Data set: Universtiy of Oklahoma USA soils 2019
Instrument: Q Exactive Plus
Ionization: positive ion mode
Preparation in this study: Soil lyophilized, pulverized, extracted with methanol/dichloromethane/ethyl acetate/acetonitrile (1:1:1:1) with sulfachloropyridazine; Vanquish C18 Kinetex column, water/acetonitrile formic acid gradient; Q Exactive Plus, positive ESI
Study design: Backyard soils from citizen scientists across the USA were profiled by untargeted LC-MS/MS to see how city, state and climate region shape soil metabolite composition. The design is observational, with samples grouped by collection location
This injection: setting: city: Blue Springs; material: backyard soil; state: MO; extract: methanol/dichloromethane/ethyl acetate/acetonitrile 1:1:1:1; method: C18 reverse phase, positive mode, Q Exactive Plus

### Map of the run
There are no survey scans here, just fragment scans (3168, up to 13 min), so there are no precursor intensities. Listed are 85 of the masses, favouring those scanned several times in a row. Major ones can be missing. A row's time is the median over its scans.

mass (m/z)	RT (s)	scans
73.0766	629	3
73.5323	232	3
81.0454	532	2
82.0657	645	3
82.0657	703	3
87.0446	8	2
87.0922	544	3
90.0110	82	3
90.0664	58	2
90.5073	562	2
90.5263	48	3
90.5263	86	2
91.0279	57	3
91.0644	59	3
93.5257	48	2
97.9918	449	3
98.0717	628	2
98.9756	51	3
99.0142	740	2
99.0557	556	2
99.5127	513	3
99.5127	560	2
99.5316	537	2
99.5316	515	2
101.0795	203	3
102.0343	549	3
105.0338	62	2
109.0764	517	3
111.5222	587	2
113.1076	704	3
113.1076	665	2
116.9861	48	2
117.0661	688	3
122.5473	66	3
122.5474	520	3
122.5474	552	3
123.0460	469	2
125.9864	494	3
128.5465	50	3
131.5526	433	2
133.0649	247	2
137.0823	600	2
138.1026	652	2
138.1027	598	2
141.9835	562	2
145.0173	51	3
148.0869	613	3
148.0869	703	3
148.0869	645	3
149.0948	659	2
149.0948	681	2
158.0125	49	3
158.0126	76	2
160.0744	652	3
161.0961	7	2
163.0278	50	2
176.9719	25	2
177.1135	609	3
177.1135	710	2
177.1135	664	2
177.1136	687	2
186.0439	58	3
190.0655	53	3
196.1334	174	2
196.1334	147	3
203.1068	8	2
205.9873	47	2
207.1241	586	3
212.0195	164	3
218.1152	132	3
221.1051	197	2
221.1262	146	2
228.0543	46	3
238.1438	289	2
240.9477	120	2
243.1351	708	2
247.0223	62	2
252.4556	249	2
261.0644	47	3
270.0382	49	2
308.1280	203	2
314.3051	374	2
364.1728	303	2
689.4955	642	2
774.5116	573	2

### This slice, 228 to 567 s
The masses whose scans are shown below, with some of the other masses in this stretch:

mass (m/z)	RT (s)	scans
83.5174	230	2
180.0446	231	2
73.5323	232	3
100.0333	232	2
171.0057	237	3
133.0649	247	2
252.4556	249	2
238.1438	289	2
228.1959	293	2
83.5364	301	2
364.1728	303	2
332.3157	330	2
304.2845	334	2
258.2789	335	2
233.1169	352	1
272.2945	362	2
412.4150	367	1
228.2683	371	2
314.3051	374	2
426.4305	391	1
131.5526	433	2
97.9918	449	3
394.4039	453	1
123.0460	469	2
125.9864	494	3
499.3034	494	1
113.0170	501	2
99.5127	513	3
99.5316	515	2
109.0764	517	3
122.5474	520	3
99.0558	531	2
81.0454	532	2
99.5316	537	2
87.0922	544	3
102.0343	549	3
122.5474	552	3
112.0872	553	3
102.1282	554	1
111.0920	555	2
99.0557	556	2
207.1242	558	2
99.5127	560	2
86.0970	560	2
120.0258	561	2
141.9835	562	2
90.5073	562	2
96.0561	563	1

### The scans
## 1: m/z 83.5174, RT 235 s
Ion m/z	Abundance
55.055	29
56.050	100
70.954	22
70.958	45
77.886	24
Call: No confident match or formula.

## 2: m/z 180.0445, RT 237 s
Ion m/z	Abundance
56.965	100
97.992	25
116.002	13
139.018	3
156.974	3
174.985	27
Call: Reads as calcium adduct ion (CaC6H10N3O+). (p = 0.59)

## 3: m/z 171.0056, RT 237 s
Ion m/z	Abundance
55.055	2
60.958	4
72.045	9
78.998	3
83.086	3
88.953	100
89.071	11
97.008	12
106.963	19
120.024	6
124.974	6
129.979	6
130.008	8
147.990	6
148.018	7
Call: No confident match or formula.

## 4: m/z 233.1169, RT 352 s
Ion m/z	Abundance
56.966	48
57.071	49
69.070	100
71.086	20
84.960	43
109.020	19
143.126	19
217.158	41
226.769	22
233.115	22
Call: Best ion formula, uncertain: C14H17O3+.

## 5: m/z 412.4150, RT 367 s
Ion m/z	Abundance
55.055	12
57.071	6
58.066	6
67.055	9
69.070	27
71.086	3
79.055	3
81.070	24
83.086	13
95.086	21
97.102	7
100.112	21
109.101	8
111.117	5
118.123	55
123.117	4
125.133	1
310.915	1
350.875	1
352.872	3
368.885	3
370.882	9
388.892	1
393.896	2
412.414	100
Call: Best ion formula, uncertain: C26H54NO2+. (p = 0.86).
Peak formulas, by exact mass:
  55.055 C4H7+
  57.071 C4H9+
  58.066 C3H8N+
  67.055 C5H7+
  69.070 C5H9+
  71.086 C5H11+
  79.055 C6H7+
  81.070 C6H9+
  83.086 C6H11+
  95.086 C7H11+
  97.102 C7H13+
  100.112 C6H14N+
  109.101 C8H13+
  111.117 C8H15+
  118.123 C6H16NO+
  123.117 C9H15+
  412.414 C26H54NO2+ (precursor)

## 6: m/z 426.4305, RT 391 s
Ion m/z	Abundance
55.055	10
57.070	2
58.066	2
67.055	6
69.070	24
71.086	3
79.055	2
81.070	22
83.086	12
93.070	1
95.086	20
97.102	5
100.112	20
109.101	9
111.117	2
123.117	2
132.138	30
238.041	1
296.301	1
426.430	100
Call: Best ion formula, uncertain: C27H56NO2+. (p = 0.86).
Peak formulas, by exact mass:
  55.055 C4H7+
  57.070 C4H9+
  58.066 C3H8N+
  67.055 C5H7+
  69.070 C5H9+
  71.086 C5H11+
  79.055 C6H7+
  81.070 C6H9+
  83.086 C6H11+
  93.070 C7H9+
  95.086 C7H11+
  97.102 C7H13+
  100.112 C6H14N+
  109.101 C8H13+
  111.117 C8H15+
  123.117 C9H15+
  132.138 C7H18NO+
  426.430 C27H56NO2+ (precursor)

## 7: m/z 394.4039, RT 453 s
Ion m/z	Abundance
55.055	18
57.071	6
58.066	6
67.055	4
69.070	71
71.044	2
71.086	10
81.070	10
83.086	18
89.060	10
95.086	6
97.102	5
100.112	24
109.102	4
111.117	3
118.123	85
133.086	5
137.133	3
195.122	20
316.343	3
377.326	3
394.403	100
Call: Composition C26H52NO+; not identified further. (p = 0.94).
Peak formulas, by exact mass:
  55.055 C4H7+
  57.071 C4H9+
  58.066 C3H8N+
  67.055 C5H7+
  69.070 C5H9+
  71.086 C5H11+
  81.070 C6H9+
  83.086 C6H11+
  95.086 C7H11+
  97.102 C7H13+
  100.112 C6H14N+
  109.102 C8H13+
  118.123 C6H16NO+
  394.403 C26H52NO+ (precursor)

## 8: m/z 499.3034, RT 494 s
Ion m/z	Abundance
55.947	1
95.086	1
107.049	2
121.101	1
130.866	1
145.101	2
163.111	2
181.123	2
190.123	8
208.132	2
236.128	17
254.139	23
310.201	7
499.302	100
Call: Best ion formula, uncertain: C28H44NaO6+. Another ion of the same compound would help confirm this.

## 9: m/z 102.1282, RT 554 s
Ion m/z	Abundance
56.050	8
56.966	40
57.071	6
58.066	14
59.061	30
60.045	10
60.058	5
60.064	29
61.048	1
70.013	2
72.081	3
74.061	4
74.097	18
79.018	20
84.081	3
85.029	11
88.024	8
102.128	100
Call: Best ion formula, uncertain: C6H16N+.

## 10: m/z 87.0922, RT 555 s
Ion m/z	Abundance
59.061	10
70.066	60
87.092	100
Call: Likely formula C4H10N2 ([M+H]+, ion C4H11N2+). (p = 0.87).
Peak formulas, by exact mass:
  59.061 C2H7N2+ loss of C2H4
  70.066 C4H8N+ loss of NH3
  87.092 C4H11N2+ (precursor)

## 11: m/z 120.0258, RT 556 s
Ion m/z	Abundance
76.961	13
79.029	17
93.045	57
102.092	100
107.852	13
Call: Not annotated.

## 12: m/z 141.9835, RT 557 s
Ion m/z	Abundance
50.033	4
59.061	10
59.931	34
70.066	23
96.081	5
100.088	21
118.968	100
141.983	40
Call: No annotation.

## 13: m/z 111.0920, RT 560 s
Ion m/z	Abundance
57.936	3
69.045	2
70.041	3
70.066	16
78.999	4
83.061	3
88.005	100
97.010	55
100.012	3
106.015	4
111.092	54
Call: Best ion formula, uncertain: C6H11N2+. Possibly formed in the source. Some main peaks are unassigned, so the spectrum may be mixed.

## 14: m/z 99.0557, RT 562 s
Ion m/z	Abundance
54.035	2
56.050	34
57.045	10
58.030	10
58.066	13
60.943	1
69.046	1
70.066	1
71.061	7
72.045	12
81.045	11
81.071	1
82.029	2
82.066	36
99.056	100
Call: Likely formula C4H6N2O ([M+H]+, ion C4H7N2O+). (p = 0.87).
Peak formulas, by exact mass:
  54.035 C3H4N+ loss of CH3NO
  56.050 C3H6N+ loss of HNCO
  57.045 C2H5N2+ loss of C2H2O
  58.030 C2H4NO+ loss of C2H3N
  71.061 C3H7N2+ loss of CO
  72.045 C3H6NO+ loss of HCN
  81.045 C4H5N2+ loss of H2O
  82.029 C4H4NO+ loss of NH3
  99.056 C4H7N2O+ (precursor)

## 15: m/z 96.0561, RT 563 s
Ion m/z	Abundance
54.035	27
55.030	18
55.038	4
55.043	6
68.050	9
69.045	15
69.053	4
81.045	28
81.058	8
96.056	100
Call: Best ion formula, uncertain: C4H6N3+. (p = 0.70).
Peak formulas, by exact mass:
  54.035 C3H4N+ loss of CH2N2
  55.030 C2H3N2+ loss of C2H3N
  69.045 C3H5N2+ loss of HCN
  96.056 C4H6N3+ (precursor)
Candidates for C4H5N3 [M+H]+, with the chance of each:
  2-aminopyrimidine, Nc1ncccn1 (14%)
  something else (86%)

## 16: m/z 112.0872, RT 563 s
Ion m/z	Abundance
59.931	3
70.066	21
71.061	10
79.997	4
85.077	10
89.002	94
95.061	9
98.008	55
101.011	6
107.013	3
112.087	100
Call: Likely formula C5H9N3 ([M+H]+, ion C5H10N3+).

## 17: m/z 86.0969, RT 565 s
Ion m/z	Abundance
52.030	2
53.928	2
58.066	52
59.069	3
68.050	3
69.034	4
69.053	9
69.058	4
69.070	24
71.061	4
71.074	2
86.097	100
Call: Likely formula C5H11N ([M+H]+, ion C5H12N+). (p = 0.76).
Peak formulas, by exact mass:
  58.066 C3H8N+ loss of C2H4
  69.070 C5H9+ loss of NH3
  86.097 C5H12N+ (precursor)
Candidates for C5H11N [M+H]+, with the chance of each:
  pentan-3-imine, CCC(=N)CC (6%)
  pentan-2-imine, CCCC(C)=N (4%)
  something else (90%)

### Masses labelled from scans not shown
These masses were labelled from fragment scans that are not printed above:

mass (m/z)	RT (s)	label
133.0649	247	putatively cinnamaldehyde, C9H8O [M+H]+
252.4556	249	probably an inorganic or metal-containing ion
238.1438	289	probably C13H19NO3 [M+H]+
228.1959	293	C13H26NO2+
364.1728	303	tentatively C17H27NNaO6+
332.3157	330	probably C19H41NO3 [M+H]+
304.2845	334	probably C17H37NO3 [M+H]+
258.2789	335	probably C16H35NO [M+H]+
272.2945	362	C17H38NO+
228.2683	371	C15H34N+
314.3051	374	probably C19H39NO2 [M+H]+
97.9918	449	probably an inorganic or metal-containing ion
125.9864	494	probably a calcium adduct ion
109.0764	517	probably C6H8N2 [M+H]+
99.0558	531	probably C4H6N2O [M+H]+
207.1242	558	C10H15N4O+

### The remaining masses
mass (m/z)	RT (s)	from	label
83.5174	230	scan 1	unknown
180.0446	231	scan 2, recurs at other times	probably a calcium adduct ion (perhaps background, or a peak's tail)
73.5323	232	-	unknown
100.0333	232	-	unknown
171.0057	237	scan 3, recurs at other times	unknown (perhaps background, or a peak's tail)
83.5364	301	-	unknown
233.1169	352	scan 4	tentatively C14H17O3+
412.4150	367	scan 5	tentatively C26H54NO2+
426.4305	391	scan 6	tentatively C27H56NO2+
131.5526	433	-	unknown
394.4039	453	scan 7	C26H52NO+
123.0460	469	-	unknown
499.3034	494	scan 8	tentatively C28H44NaO6+
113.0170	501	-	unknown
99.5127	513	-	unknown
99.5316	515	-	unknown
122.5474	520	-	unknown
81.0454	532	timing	probably [M+H-H2O]+ of the molecule that gives 99.0558 (C4H6N2O)
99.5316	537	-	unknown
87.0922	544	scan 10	probably C4H10N2 [M+H]+
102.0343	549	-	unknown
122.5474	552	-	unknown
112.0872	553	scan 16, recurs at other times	probably C5H9N3 [M+H]+ (perhaps background, or a peak's tail)
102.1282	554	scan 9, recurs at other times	tentatively C6H16N+ (perhaps background, or a peak's tail)
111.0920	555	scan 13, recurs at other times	tentatively C6H11N2+ (the spectrum may be mixed) (perhaps background, or a peak's tail)
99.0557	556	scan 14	probably C4H6N2O [M+H]+
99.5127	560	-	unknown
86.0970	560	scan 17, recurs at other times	probably C5H11N [M+H]+ (perhaps background, or a peak's tail)
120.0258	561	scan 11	unknown
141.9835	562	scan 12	unknown
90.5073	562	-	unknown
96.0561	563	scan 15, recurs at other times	tentatively C4H6N3+ (perhaps background, or a peak's tail)

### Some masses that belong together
- At 531 s, 2 masses probably come from one molecule, C4H6N2O: 99.0558 [M+H]+ and 81.0454 [M+H-H2O]+.